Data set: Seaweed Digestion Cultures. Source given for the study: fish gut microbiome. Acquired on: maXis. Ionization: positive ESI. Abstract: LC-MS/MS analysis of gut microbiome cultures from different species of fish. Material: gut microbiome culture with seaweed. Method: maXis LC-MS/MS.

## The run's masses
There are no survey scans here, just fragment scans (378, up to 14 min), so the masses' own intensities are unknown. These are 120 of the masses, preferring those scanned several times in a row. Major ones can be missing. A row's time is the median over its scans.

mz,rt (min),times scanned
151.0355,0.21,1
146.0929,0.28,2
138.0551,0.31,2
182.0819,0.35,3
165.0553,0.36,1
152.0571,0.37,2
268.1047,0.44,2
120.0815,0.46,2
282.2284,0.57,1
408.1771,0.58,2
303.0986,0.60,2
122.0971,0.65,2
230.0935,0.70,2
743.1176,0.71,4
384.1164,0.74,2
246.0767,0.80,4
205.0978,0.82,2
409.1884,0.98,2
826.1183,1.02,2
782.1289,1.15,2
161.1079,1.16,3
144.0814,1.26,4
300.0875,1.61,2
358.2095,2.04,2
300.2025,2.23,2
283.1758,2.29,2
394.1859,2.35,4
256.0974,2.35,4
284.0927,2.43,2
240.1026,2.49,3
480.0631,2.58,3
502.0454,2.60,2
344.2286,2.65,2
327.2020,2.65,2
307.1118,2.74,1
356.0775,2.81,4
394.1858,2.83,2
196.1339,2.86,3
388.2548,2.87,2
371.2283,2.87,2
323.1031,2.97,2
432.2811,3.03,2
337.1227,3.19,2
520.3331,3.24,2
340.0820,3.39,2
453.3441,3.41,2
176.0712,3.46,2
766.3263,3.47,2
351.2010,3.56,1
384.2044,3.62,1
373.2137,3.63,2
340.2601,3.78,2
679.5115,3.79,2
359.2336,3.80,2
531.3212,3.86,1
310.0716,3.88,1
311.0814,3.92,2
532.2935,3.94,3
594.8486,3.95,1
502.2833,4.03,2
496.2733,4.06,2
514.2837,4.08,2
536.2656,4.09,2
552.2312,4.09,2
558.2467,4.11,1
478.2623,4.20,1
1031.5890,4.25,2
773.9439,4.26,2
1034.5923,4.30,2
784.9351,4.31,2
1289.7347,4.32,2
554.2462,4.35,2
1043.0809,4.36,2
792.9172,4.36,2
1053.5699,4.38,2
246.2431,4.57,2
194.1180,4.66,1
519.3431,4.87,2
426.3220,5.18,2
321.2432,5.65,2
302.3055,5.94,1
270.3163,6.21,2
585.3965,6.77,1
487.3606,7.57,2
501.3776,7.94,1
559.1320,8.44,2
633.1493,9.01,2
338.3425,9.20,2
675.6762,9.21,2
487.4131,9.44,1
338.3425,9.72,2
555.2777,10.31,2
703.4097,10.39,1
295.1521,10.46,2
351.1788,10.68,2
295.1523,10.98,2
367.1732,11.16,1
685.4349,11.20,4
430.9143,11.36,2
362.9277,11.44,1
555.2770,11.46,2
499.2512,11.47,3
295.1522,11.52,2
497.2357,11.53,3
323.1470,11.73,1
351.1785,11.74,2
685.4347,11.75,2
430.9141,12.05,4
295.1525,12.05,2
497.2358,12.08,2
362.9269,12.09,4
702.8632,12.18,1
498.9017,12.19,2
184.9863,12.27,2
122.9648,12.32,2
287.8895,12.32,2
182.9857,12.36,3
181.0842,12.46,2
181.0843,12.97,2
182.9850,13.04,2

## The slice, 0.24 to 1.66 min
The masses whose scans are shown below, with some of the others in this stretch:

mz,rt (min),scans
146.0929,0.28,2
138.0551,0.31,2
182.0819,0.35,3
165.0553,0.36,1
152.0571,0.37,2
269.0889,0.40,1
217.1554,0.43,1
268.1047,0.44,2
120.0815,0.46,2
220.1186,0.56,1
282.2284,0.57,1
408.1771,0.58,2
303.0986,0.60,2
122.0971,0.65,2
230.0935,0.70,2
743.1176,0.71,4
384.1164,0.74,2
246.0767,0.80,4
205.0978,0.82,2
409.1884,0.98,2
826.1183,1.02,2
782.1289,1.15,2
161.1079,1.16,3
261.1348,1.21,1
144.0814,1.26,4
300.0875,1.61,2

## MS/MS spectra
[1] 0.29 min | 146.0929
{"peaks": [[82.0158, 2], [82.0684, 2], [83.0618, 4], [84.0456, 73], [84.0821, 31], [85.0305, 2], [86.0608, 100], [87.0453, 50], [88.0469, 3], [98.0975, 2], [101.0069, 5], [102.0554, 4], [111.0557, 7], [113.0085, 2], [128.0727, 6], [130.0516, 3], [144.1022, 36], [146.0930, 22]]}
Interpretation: C5H12N3O2+; most likely C5H11N3O2 as [M+H]+. No structure assigned. Estimated probability 0.93. Likely class: Carboxylic acids and derivatives.
Fragment ions:
84.0456 = C4H6NO+ loss of CH6N2O
86.0608 = C4H8NO+ loss of CH4N2O
87.0453 = C4H7O2+ loss of CH5N3
111.0557 = C5H7N2O+ loss of H2O + NH3
146.0930 = precursor
Ranked candidates for C5H11N3O2 [M+H]+:
4-guanidinobutanoic acid, NC(N)=NCCCC(=O)O 0.38
not listed 0.62

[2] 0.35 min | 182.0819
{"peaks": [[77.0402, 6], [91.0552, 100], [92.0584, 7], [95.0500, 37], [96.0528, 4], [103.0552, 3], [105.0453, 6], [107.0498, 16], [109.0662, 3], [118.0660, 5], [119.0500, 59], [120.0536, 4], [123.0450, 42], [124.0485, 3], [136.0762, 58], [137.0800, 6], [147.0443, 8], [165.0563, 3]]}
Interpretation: Tyrosine, C9H11NO3, [M+H]+, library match (level 2). SMILES NC(Cc1ccc(O)cc1)C(=O)O. Class: Organic acids and derivatives > Carboxylic acids and derivatives.
Fragment ions:
91.0552 = C7H7+ benzyl/tropylium
95.0500 = C6H7O+ (*c1ccc(O)cc1)
103.0552 = C8H7+ loss of CH5NO3
107.0498 = C7H7O+ hydroxybenzyl
109.0662 = C7H9O+ (*Cc1ccc(O)cc1)
118.0660 = C8H8N+ loss of CH2O2 + H2O
119.0500 = C8H7O+ loss of CH5NO2
123.0450 = C7H7O2+ loss of C2H5NO
136.0762 = C8H10NO+ tyrosine immonium
147.0443 = C9H7O2+ loss of H2O + NH3
165.0563 = C9H9O3+ loss of NH3

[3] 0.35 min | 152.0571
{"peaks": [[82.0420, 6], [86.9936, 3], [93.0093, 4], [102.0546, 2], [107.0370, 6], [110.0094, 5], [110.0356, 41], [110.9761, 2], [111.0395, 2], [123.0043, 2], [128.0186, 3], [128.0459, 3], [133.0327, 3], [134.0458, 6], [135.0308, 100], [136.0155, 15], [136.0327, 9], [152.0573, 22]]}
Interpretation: The ion is C5H6N5O+. Estimated probability 1.00. Likely class: Imidazopyrimidines.
Fragment ions:
110.0356 = C4H4N3O+ loss of CH2N2
134.0458 = C5H4N5+ loss of H2O
135.0308 = C5H3N4O+ loss of NH3
152.0573 = precursor

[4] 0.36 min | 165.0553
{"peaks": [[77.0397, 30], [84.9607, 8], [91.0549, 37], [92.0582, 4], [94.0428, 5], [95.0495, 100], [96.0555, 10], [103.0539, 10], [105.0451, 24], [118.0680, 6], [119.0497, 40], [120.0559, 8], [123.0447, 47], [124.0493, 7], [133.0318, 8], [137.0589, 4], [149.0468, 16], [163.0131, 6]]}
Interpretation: Comes out with scan 2, and together they fit one molecule, C9H11NO3, as [M+H]+ there and [M+H-NH3]+ here. That would make the ion C9H9O3+.
Fragment ions:
77.0397 = C6H5+ loss of C3H4O3
91.0549 = C7H7+ loss of C2H2O3
95.0495 = C6H7O+ loss of C3H2O2
103.0539 = C8H7+ loss of CH2O3
119.0497 = C8H7O+ loss of CH2O2
123.0447 = C7H7O2+ loss of C2H2O

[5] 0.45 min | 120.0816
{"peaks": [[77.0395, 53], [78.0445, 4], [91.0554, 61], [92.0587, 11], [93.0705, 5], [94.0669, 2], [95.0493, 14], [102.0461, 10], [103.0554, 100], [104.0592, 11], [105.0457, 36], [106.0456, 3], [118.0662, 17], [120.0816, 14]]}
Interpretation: The ion is C8H10N+. Estimated probability 1.00.
Fragment ions:
77.0395 = C6H5+ loss of C2H5N
91.0554 = C7H7+ loss of CH3N
93.0705 = C7H9+ loss of HCN
103.0554 = C8H7+ loss of NH3
120.0816 = precursor

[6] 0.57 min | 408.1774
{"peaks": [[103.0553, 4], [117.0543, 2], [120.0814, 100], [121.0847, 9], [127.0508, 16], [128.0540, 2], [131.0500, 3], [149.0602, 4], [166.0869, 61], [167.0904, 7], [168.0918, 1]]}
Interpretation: C19H26N3O7+; most likely C19H25N3O7 as [M+H]+. No structure assigned. Estimated probability 0.77.
Fragment ions:
120.0814 = C8H10N+
127.0508 = C5H7N2O2+
149.0602 = C9H9O2+
166.0869 = C9H12NO2+

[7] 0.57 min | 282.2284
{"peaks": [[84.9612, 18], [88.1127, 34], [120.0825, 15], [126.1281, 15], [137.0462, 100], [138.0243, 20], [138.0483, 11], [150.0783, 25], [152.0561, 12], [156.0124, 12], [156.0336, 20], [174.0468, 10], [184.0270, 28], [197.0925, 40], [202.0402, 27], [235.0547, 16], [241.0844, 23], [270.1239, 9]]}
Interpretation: Fragments with one fitting formula: 88.1127 C5H14N+.

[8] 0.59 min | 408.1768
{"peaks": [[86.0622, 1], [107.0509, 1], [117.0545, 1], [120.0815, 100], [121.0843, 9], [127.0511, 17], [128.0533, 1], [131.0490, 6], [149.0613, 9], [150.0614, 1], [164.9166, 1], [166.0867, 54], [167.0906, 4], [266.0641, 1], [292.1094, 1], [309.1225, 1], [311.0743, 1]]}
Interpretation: C19H26N3O7+; most likely C19H25N3O7 as [M+H]+. No structure assigned. Estimated probability 0.77.
Fragment ions:
120.0815 = C8H10N+
127.0511 = C5H7N2O2+
131.0490 = C9H7O+
166.0867 = C9H12NO2+

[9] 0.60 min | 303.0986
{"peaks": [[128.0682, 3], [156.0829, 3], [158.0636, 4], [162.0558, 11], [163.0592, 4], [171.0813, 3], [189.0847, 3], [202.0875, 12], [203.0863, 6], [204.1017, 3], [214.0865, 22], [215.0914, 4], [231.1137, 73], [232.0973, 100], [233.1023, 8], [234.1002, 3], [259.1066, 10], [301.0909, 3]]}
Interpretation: Formula candidates: C15H15N2O5+ 0.45.

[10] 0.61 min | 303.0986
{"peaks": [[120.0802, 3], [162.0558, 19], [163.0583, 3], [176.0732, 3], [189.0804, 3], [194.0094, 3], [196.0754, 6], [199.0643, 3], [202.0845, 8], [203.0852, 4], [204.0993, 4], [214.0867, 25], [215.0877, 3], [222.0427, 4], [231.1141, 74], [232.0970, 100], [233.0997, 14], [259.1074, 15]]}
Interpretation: Formula candidates: C15H15N2O5+ 0.41.

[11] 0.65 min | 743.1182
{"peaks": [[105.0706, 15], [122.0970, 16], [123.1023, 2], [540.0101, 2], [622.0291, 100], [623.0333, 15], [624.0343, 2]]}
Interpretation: Fragments with one fitting formula: 122.0970 C8H12N+, 105.0706 C8H9+.

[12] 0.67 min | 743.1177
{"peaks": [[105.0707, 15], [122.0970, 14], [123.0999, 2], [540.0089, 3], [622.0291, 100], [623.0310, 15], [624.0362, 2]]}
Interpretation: Fragments with one fitting formula: 122.0970 C8H12N+, 105.0707 C8H9+.

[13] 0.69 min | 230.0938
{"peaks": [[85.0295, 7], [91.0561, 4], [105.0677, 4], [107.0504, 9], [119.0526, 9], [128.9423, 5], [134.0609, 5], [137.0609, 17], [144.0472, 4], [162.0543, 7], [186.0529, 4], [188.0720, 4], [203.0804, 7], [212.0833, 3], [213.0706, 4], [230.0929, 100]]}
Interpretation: Best ion formula, uncertain: C12H12N3O2+. This scan alone may not settle the call.

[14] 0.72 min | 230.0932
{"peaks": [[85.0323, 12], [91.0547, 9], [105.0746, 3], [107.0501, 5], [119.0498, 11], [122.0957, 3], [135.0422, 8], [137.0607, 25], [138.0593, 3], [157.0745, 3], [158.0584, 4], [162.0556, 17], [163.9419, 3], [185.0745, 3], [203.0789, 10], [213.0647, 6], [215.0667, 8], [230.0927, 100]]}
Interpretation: Best ion formula, uncertain: C12H12N3O2+.

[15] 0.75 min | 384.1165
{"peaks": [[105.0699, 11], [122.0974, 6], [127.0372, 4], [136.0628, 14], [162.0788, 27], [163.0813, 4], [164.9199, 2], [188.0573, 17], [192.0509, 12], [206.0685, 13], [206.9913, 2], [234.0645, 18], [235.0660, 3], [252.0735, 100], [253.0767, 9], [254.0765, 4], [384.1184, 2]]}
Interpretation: S-N6-succinyladenosine, C14H17N5O8, [M+H]+, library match (level 2). SMILES C1(O)C(CO)OC(n2cnc3c(NC(CC(=O)O)C(=O)O)ncnc32)C1O. Class: Purine nucleosides.
Fragment ions:
136.0628 = C5H6N5+ protonated adenine
162.0788 = C7H8N5+
192.0509 = C6H10NO6+ loss of C8H8N4O2
206.0685 = C8H8N5O2+ loss of C6H10O6
252.0735 = C9H10N5O4+ (*n1cnc2c(NC(CC(=O)O)C(=O)O)ncnc21)
384.1184 = precursor

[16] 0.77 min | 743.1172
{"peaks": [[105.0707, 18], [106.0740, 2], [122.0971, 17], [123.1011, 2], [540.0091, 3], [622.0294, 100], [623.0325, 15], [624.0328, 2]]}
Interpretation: Fragments with one fitting formula: 122.0971 C8H12N+, 105.0707 C8H9+.

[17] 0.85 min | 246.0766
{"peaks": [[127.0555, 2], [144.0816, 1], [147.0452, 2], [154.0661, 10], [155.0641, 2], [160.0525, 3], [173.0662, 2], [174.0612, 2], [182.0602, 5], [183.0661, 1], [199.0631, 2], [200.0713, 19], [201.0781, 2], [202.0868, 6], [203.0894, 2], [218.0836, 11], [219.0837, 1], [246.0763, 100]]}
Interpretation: C13H12NO4+; most likely C13H11NO4 as [M+H]+. No structure assigned. Estimated probability 0.93.
Fragment ions:
127.0555 = C10H7+ loss of C3H5NO4
144.0816 = C10H10N+ loss of C3H2O4
147.0452 = C9H7O2+ loss of C4H5NO2
154.0661 = C11H8N+ loss of C2H4O4
160.0525 = C10H8O2+•
182.0602 = C12H8NO+ loss of CH2O2 + H2O
200.0713 = C12H10NO2+ loss of CH2O2
202.0868 = C12H12NO2+ loss of CO2
246.0763 = precursor

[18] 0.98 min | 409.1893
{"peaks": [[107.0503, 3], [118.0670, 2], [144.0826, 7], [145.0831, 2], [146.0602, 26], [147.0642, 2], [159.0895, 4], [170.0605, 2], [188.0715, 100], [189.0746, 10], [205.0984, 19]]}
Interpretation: The ion is C22H25N4O4+. Estimated probability 0.99. Likely class: Indoles and derivatives.
Fragment ions:
146.0602 = C9H8NO+
188.0715 = C11H10NO2+
205.0984 = C11H13N2O2+

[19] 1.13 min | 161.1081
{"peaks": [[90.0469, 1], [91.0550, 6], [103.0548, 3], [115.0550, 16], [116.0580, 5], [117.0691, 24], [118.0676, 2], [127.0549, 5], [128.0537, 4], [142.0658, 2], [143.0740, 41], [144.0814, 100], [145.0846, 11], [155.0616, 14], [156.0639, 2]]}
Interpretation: Likely Tryptamine, NCCc1c[nH]c2ccccc12 (C10H12N2, [M+H]+). Estimated probability 0.83. Likely class: Indoles and derivatives.
Fragment ions:
91.0550 = C7H7+ loss of C3H6N2
115.0550 = C9H7+ loss of CH6N2
143.0740 = C10H9N+•
144.0814 = C10H10N+ loss of NH3
Ranked candidates for C10H12N2 [M+H]+:
Tryptamine, NCCc1c[nH]c2ccccc12 0.83
not listed 0.17

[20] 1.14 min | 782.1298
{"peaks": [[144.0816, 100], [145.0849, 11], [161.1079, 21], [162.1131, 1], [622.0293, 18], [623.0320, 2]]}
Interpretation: Fragments with one fitting formula: 161.1079 C10H13N2+, 144.0816 C10H10N+.

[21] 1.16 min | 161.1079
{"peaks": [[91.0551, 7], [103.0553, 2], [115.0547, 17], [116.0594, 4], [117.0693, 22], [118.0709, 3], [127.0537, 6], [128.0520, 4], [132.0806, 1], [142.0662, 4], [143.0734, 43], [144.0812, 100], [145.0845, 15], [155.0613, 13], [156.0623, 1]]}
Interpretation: Likely Tryptamine, NCCc1c[nH]c2ccccc12 (C10H12N2, [M+H]+). Estimated probability 0.83. Likely class: Indoles and derivatives.
Fragment ions:
91.0551 = C7H7+ loss of C3H6N2
115.0547 = C9H7+ loss of CH6N2
143.0734 = C10H9N+•
144.0812 = C10H10N+ loss of NH3
Ranked candidates for C10H12N2 [M+H]+:
Tryptamine, NCCc1c[nH]c2ccccc12 0.83
not listed 0.17

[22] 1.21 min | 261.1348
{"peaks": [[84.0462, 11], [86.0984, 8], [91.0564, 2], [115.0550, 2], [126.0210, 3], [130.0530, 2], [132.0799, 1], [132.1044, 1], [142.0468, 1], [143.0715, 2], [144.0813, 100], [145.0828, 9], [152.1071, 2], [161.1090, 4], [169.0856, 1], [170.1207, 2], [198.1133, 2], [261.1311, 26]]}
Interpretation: Fragments with one fitting formula: 144.0813 C10H10N+. Formula candidates: C13H17N4O2+ 0.19.

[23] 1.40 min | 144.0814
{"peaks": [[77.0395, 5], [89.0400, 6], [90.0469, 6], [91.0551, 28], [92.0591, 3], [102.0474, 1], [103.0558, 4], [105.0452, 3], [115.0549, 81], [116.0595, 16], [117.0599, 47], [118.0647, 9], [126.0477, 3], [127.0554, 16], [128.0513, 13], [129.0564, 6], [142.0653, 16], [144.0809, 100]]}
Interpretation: The ion is C10H10N+. Estimated probability 1.00. Likely class: Indoles and derivatives.
Fragment ions:
77.0395 = C6H5+ loss of C4H5N
91.0551 = C7H7+ loss of C3H3N
115.0549 = C9H7+ loss of CH3N
127.0554 = C10H7+ loss of NH3
144.0809 = precursor

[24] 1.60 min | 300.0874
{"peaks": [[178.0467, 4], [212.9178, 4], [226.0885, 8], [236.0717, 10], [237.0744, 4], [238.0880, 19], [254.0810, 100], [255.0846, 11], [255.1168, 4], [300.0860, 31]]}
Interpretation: Best ion formula, uncertain: C16H14NO5+. Estimated probability 0.58.
Fragment ions:
226.0885 = C14H12NO2+ loss of C2H2O3
236.0717 = C15H10NO2+ loss of CH2O2 + H2O
238.0880 = C15H12NO2+ loss of CH2O3
254.0810 = C15H12NO3+ loss of CH2O2
300.0860 = precursor

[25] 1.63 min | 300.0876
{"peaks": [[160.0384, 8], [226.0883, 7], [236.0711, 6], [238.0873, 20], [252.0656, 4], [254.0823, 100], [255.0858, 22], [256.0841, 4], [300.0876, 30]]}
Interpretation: Best ion formula, uncertain: C16H14NO5+. Estimated probability 0.58.
Fragment ions:
226.0883 = C14H12NO2+ loss of C2H2O3
236.0711 = C15H10NO2+ loss of CH2O2 + H2O
238.0873 = C15H12NO2+ loss of CH2O3
254.0823 = C15H12NO3+ loss of CH2O2
300.0876 = precursor

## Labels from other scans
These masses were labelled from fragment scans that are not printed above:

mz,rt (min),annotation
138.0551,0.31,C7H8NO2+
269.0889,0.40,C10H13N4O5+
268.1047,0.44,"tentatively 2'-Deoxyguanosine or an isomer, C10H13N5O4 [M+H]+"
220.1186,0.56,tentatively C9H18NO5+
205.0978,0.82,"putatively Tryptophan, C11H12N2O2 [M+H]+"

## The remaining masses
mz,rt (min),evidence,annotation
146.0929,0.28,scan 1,probably C5H11N3O2 [M+H]+
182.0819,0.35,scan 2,"putatively Tyrosine, C9H11NO3 [M+H]+"
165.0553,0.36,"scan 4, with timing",probably [M+H-NH3]+ of the molecule that gives 182.0819 (putatively Tyrosine)
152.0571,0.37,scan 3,C5H6N5O+
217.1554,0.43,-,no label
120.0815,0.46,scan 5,C8H10N+
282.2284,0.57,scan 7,no label
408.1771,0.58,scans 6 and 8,probably C19H25N3O7 [M+H]+
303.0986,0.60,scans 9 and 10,no label
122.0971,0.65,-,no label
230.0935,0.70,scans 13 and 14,tentatively C12H12N3O2+
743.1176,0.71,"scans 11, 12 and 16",no label
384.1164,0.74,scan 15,"putatively S-N6-succinyladenosine, C14H17N5O8 [M+H]+"
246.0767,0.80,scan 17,probably C13H11NO4 [M+H]+
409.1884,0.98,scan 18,C22H25N4O4+
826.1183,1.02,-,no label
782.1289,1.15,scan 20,no label
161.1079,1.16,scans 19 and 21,"likely Tryptamine, C10H12N2 [M+H]+"
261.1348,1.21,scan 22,no label
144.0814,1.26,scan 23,C10H10N+
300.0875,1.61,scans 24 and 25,tentatively C16H14NO5+

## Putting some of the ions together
- At 0.35 min, 2 masses probably come from one molecule, putatively Tyrosine (C9H11NO3): 182.0819 [M+H]+ and 165.0553 [M+H-NH3]+.